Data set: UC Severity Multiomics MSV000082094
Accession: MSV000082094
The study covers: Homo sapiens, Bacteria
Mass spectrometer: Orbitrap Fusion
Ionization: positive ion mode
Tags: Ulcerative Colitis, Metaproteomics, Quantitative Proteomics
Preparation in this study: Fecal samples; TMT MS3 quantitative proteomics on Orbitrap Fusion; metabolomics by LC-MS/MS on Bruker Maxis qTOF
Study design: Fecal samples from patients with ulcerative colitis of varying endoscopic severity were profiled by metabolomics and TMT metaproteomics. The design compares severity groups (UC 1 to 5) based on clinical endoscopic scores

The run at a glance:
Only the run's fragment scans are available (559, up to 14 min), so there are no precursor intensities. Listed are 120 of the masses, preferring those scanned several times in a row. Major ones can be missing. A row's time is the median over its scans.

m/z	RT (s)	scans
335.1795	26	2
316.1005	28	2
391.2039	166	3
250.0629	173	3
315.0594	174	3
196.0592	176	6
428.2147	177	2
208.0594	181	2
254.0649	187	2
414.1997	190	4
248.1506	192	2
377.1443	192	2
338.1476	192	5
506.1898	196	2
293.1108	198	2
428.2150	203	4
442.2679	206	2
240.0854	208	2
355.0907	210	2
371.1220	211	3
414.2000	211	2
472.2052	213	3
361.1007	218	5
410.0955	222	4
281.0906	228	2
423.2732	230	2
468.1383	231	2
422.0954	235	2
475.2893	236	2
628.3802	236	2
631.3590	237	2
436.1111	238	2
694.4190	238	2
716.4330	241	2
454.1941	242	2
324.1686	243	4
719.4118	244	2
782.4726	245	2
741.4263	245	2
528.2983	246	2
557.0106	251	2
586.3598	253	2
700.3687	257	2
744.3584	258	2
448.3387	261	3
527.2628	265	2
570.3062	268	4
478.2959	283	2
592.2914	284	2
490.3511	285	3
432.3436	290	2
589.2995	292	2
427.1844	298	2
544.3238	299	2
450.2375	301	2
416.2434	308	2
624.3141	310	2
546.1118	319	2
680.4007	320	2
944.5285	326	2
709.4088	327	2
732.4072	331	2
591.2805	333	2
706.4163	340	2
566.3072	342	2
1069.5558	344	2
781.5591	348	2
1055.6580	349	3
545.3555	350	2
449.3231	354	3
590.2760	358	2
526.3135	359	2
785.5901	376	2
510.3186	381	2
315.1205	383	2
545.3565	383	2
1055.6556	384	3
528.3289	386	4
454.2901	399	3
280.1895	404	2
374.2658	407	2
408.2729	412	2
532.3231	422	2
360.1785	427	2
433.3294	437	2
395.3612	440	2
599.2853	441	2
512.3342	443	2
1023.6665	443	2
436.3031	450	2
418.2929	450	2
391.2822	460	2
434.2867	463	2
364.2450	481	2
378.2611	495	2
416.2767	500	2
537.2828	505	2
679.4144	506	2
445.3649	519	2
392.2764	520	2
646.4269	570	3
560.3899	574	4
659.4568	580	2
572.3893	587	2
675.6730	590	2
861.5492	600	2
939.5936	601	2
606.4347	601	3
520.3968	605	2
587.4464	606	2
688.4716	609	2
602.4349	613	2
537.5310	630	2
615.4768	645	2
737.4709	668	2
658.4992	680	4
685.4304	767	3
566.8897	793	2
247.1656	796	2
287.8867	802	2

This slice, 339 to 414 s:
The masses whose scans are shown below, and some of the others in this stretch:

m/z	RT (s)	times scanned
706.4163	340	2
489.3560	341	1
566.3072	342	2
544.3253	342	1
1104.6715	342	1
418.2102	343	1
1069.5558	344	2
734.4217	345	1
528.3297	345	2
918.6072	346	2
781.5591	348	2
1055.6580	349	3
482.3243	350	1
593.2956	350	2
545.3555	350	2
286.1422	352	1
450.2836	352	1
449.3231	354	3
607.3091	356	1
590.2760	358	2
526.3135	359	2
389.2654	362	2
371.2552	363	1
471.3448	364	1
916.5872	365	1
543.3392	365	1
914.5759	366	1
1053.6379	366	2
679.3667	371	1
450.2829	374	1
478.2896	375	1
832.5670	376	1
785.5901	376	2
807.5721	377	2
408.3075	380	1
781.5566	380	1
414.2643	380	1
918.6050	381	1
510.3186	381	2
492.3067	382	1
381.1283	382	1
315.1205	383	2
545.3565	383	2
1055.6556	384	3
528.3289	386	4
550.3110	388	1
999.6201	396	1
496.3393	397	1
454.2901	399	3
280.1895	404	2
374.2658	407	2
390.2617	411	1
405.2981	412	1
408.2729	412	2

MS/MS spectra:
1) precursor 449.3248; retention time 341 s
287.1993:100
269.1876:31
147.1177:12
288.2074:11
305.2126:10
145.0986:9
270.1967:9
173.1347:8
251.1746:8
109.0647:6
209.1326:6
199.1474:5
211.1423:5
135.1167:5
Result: Ion formula probably C27H45O5+.
Annotated peaks: 109.0647 = C7H9O+; 135.1167 = C10H15+; 199.1474 = C15H19+; 209.1326 = C16H17+; 287.1993 = C19H27O2+; 288.2074 = C19H28O2+•; 305.2126 = C19H29O3+
Chance of each structure for C27H44O5 [M+H]+: Agigenin, CC1CCC2(OC1)OC1CC3C4CC(O)C5CC(O)C(O)CC5(C)C4CCC3(C)C1C2C: 0.21; Digitogenin, CC1CCC2(OC1)OC1C(O)C3C4CCC5CC(O)C(O)CC5(C)C4CCC3(C)C1C2C: 0.06; CC1CCC2(OC1)OC1CC3C4CCC5CC(O)CCC5(C)C4C(O)C(O)C3(C)C1C2C: 0.06; Tokorogenin, CC1CCC2(OC1)OC1CC3C4CCC5CC(O)C(O)C(O)C5(C)C4CCC3(C)C1C2C: 0.05; CC1CCC2(OC1)OC1CC3C4CCC5C(O)C(O)C(O)CC5(C)C4CCC3(C)C1C2C: 0.04; not listed: 0.58

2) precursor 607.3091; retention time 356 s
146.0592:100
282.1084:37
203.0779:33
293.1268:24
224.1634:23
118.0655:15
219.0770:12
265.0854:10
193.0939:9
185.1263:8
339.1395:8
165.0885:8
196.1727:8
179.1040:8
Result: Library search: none. No formula scored well. Small ions: 118.0655 C8H8N+.

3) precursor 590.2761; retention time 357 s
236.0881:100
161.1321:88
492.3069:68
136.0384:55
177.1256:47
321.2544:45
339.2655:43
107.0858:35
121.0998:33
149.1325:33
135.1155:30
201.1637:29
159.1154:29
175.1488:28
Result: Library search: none. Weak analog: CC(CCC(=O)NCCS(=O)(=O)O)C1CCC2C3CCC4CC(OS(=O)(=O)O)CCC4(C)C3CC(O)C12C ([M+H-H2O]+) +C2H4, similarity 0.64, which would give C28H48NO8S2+. No formula scored well. Small ions: 161.1321 C12H17+, 149.1325 C11H17+, 107.0858 C8H11+.

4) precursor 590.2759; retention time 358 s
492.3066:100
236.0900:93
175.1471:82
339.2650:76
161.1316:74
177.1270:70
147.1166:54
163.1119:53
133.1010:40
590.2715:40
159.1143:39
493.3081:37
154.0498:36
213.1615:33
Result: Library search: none. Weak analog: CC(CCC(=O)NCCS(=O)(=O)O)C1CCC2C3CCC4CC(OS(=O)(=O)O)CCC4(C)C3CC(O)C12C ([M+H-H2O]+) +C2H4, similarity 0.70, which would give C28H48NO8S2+. No formula scored well. Small ions: 163.1119 C11H15O+, 161.1316 C12H17+, 154.0498 C7H8NO3+, 147.1166 C11H15+, 133.1010 C10H13+.

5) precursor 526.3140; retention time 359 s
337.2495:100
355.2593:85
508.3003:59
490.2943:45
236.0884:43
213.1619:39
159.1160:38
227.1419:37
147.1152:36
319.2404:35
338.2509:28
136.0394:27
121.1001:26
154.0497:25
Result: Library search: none. No formula scored well. Neutral losses: 2 H2O to 490.2943. Small ions: 159.1160 C12H15+.

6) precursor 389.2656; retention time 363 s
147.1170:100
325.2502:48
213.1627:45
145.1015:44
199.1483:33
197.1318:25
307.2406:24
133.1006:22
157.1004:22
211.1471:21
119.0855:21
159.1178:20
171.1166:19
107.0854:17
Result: Tentatively 3,12-Diketocholanic acid, CC(CCC(=O)O)C1CCC2C3CCC4CC(=O)CCC4(C)C3CC(=O)C12C (C24H36O4, [M+H]+). Likely class: Steroids and steroid derivatives.
Annotated peaks: 107.0854 = C8H11+; 119.0855 = C9H11+; 133.1006 = C10H13+; 145.1015 = C11H13+; 147.1170 = C11H15+; 157.1004 = C12H13+; 171.1166 = C13H15+; 197.1318 = C15H17+; 199.1483 = C15H19+; 211.1471 = C16H19+; 213.1627 = C16H21+; 307.2406 = C23H31+; 325.2502 = C23H33O+
Chance of each structure for C24H36O4 [M+H]+: 3,12-Diketocholanic acid, CC(CCC(=O)O)C1CCC2C3CCC4CC(=O)CCC4(C)C3CC(=O)C12C: 0.68; 7,12-Dioxo-5beta-cholan-24-oic acid, CC(CCC(=O)O)C1CCC2C3C(=O)CC4CCCCC4(C)C3CC(=O)C12C: 0.03; not listed: 0.29

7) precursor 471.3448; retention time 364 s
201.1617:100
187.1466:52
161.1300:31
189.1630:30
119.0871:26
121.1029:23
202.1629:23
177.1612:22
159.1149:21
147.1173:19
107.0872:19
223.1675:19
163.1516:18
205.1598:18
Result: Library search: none. No formula scored well. Small ions: 147.1173 C11H15+.

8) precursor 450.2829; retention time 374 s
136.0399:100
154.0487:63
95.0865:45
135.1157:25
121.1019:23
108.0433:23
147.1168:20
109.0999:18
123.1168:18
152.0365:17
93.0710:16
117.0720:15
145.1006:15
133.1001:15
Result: Ion formula C25H40NO6+; adduct and structure open.
Annotated peaks: 121.1019 = C9H13+; 123.1168 = C9H15+; 133.1001 = C10H13+; 135.1157 = C10H15+; 145.1006 = C11H13+; 147.1168 = C11H15+; 154.0487 = C7H8NO3+

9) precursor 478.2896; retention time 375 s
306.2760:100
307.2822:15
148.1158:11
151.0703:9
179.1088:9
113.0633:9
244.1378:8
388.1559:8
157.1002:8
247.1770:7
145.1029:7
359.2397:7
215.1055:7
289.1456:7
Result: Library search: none. No formula scored well. Small ions: 157.1002 C12H13+.

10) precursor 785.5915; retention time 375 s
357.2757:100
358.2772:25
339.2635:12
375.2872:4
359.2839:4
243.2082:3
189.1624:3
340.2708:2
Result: Ion formula probably C48H81O8+. This scan alone may not settle the call.

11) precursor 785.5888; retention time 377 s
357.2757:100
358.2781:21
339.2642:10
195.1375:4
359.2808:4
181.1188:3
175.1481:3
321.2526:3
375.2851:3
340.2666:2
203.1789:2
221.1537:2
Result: Ion formula probably C48H81O8+. This scan alone may not settle the call.

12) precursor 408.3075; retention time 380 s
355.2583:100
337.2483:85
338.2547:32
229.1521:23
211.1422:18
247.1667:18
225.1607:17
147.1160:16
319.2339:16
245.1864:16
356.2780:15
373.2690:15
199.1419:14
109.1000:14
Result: Ion formula probably C24H42NO4+. Some main peaks are unassigned, so the spectrum may be mixed.

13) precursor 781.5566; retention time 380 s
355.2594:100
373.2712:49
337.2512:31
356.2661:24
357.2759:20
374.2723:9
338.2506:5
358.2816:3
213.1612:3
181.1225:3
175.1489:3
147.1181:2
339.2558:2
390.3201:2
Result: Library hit: CC(CCC(=O)O)C1CCC2C3CC(=O)C4CC(O)CCC4(C)C3CCC12C; C24H38O4; [2M+H]+. Compound class: Lipids and lipid-like molecules > Steroids and steroid derivatives.
Annotated peaks: 337.2512 = C24H33O+; 373.2712 = C24H37O3+

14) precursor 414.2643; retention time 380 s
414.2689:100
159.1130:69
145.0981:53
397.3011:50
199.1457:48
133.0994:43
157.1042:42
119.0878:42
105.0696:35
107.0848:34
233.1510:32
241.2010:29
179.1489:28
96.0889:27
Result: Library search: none. No formula scored well. Small ions: 107.0848 C8H11+, 105.0696 C8H9+.

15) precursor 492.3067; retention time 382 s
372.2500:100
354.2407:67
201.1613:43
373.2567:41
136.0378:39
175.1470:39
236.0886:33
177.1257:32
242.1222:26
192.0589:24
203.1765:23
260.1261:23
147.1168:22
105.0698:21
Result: Ion formula probably C31H42NO4+. Another ion of the same compound would help confirm this.

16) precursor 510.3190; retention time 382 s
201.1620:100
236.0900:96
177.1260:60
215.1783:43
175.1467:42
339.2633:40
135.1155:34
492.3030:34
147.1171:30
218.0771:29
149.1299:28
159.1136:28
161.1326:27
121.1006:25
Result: Ion formula C31H44NO5+; adduct and structure open. Another ion of the same compound would help confirm this.

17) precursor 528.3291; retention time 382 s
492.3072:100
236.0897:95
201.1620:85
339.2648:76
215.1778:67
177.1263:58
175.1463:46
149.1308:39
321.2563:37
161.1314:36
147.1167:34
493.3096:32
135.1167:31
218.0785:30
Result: [M+H]+ of C31H45NO6; a weak lead is CC(CCC(=O)Nc1ccc(O)c(C(=O)O)c1)C1CCC2C3C(O)CC4CC(O)CCC4(C)C3CCC12C or something close to it.

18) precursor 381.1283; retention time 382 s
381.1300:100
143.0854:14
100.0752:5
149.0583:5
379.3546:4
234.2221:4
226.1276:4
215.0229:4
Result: Ion formula probably C20H22NaO6+. This scan alone may not settle the call.

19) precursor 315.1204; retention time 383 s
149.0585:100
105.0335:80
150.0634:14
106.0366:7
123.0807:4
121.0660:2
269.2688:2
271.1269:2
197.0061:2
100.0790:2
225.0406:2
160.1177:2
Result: Ion formula C18H19O5+; adduct and structure open. This scan alone may not settle the call.

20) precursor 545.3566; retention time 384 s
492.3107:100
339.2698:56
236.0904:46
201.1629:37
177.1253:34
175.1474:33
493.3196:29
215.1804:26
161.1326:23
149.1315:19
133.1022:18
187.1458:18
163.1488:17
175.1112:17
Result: Appears at about the same time as scan 17, and the two masses fit one molecule, C31H45NO6, as [M+H]+ there and [M+NH4]+ here. [M+NH4]+ of C31H45NO6; a weak lead is CC(CCC(=O)Nc1ccc(O)c(C(=O)O)c1)C1CCC2C3C(O)CC4CC(O)CCC4(C)C3CCC12C or something close to it. Likely class: Steroids and steroid derivatives.
Annotated peaks: 149.1315 = C11H17+; 161.1326 = C12H17+; 163.1488 = C12H19+; 175.1112 = C12H15O+; 175.1474 = C13H19+; 201.1629 = C15H21+; 215.1804 = C16H23+; 236.0904 = C12H14NO4+; 339.2698 = C24H35O+; 492.3107 = C31H42NO4+; 493.3196 = C31H43NO4+•
Chance of each structure for C31H45NO6 [M+NH4]+: CC(CCC(=O)Nc1ccc(O)c(C(=O)O)c1)C1CCC2C3C(O)CC4CC(O)CCC4(C)C3CCC12C: 0.36; not listed: 0.64

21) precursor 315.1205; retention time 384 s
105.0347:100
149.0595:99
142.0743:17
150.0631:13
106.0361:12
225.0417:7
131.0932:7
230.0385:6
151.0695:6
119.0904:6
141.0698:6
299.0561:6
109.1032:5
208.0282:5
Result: Ion formula C18H19O5+; adduct and structure open. This scan alone may not settle the call.

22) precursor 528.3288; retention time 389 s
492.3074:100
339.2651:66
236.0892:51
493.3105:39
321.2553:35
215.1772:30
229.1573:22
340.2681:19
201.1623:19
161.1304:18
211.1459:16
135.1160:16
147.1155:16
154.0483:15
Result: Ion formula C31H46NO6+; adduct and structure open. This scan alone may not settle the call.

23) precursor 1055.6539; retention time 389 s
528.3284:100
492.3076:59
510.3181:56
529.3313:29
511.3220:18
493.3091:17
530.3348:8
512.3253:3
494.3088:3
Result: Appears at about the same time as scan 17, and the two masses fit one molecule, C31H45NO6, as [M+H]+ there and [2M+H]+ here. So this ion is probably C62H91N2O12+.

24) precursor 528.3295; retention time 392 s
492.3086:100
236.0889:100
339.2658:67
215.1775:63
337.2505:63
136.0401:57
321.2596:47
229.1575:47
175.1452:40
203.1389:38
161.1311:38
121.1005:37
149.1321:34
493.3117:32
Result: Likely formula C31H45NO6 ([M+H]+, ion C31H46NO6+).

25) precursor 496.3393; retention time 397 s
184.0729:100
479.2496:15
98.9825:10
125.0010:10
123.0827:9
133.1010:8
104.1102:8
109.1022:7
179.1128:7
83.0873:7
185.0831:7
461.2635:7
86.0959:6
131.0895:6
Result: Ion formula probably C24H51NO7P+. Likely class: Glycerophospholipids.
Annotated peaks: 86.0959 = C5H12N+; 133.1010 = C10H13+; 184.0729 = C5H15NO4P+

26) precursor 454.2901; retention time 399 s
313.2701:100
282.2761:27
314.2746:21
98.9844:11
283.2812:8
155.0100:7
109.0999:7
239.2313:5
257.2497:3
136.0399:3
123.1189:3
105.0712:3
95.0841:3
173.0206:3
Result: Ion formula C21H45NO7P+; adduct and structure open. This scan alone may not settle the call.

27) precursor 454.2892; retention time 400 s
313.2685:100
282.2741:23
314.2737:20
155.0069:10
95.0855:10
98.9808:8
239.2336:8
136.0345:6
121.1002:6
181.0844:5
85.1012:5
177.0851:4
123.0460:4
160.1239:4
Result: Ion formula C21H45NO7P+; adduct and structure open. This scan alone may not settle the call.

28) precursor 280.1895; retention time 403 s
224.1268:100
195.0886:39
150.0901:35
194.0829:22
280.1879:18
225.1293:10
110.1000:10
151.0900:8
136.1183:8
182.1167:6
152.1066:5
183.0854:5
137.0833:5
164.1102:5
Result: Likely formula C16H25NO3 ([M+H]+, ion C16H26NO3+). This scan alone may not settle the call.
Annotated peaks: 150.0901 = C9H12NO+; 152.1066 = C9H14NO+; 182.1167 = C10H16NO2+; 195.0886 = C10H13NO3+•; 224.1268 = C12H18NO3+; 280.1879 = C16H26NO3+ (precursor)

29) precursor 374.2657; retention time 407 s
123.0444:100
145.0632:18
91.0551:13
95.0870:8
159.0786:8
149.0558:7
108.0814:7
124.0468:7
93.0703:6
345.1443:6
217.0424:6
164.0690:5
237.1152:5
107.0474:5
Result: Ion formula probably C23H36NO3+.
Annotated peaks: 91.0551 = C7H7+; 93.0703 = C7H9+; 108.0814 = C7H10N+; 123.0444 = C7H7O2+

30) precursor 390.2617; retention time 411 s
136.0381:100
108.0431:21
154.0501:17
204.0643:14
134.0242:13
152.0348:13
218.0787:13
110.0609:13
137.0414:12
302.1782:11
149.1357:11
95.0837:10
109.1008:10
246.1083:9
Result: Ion formula C23H36NO4+; adduct and structure open.

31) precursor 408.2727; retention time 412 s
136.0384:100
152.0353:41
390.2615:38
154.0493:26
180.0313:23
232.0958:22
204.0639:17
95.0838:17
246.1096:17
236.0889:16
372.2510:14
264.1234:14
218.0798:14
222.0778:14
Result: Ion formula C23H38NO5+; adduct and structure open. Another ion of the same compound would help confirm this.
Annotated peaks: 136.0384 = C7H6NO2+; 154.0493 = C7H8NO3+; 218.0798 = C12H12NO3+; 264.1234 = C14H18NO4+; 372.2510 = C23H34NO3+; 390.2615 = C23H36NO4+

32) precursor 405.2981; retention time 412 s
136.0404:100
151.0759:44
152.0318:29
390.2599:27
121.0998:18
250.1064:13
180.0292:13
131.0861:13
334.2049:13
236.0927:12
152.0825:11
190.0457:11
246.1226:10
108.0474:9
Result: Ion formula C25H41O4+; adduct and structure open. This scan alone may not settle the call. Some main peaks are unassigned, so the spectrum may be mixed.

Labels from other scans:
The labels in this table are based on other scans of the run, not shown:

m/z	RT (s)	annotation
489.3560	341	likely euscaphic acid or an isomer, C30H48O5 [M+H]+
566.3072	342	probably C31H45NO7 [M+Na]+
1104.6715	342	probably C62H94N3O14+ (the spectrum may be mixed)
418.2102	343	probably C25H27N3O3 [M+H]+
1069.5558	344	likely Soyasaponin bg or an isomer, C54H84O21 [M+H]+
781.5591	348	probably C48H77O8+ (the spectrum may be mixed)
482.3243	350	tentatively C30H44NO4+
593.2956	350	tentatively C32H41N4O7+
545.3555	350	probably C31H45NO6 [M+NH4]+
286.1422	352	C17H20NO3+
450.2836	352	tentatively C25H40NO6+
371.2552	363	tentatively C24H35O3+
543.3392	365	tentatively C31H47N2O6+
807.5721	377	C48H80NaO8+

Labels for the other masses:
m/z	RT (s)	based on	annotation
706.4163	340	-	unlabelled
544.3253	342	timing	probably [M+H]+ of the molecule that gives 566.3072 (C31H45NO7)
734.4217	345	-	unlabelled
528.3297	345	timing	probably [M+H]+ of the molecule that gives 545.3555 (C31H45NO6)
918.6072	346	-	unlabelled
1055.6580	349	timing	probably [2M+H]+ of the molecule that gives 545.3555 (C31H45NO6)
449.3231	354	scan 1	tentatively C27H45O5+
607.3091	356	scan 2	unlabelled
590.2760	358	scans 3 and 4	unlabelled
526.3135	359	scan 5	unlabelled
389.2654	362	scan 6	tentatively 3,12-Diketocholanic acid, C24H36O4 [M+H]+
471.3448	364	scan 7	unlabelled
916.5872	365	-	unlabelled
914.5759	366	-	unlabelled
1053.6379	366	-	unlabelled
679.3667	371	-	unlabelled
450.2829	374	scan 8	C25H40NO6+
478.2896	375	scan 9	unlabelled
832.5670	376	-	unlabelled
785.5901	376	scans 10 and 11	tentatively C48H81O8+
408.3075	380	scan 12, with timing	probably [M+NH4]+ of the molecule that gives 781.5566 (C24H38O4)
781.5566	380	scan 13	putatively CC(CCC(=O)O)C1CCC2C3CC(=O)C4CC(O)CCC4(C)C3CCC12C, C24H38O4 [2M+H]+
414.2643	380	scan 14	unlabelled
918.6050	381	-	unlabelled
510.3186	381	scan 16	probably C31H44NO5+
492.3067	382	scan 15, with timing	probably [M+H-2H2O]+ of the molecule that gives 528.3289 (C31H45NO6)
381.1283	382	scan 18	tentatively C20H22NaO6+
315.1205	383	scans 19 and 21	probably C18H19O5+
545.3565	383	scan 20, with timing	probably [M+NH4]+ of the molecule that gives 528.3289 (C31H45NO6)
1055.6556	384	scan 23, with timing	probably [2M+H]+ of the molecule that gives 528.3289 (C31H45NO6)
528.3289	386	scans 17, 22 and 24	tentatively CC(CCC(=O)Nc1ccc(O)c(C(=O)O)c1)C1CCC2C3C(O)CC4CC(O)CCC4(C)C3CCC12C or an isomer, C31H45NO6 [M+H]+
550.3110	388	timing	probably [M+Na]+ of the molecule that gives 528.3289 (C31H45NO6)
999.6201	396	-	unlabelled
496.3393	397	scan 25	tentatively C24H51NO7P+
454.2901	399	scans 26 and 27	probably C21H45NO7P+
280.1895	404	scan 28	probably C16H25NO3 [M+H]+
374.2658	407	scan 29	tentatively C23H36NO3+
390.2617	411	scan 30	probably C23H36NO4+
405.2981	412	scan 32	probably C25H41O4+ (the spectrum may be mixed)
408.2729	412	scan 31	probably C23H38NO5+

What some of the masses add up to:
- At 342 s, 2 masses probably come from one molecule, C31H45NO7: 566.3072 [M+Na]+ and 544.3253 [M+H]+.
- At 350 s, 3 masses probably come from one molecule, C31H45NO6: 545.3555 [M+NH4]+, 528.3297 [M+H]+ and 1055.6580 [2M+H]+.
- At 380 s, 2 masses probably come from one molecule, putatively CC(CCC(=O)O)C1CCC2C3CC(=O)C4CC(O)CCC4(C)C3CCC12C (C24H38O4): 781.5566 [2M+H]+ and 408.3075 [M+NH4]+.
- At 386 s, 5 masses probably come from one molecule, tentatively CC(CCC(=O)Nc1ccc(O)c(C(=O)O)c1)C1CCC2C3C(O)CC4CC(O)CCC4(C)C3CCC12C or an isomer (C31H45NO6): 528.3289 [M+H]+, 550.3110 [M+Na]+, 545.3565 [M+NH4]+, 492.3067 [M+H-2H2O]+ and 1055.6556 [2M+H]+.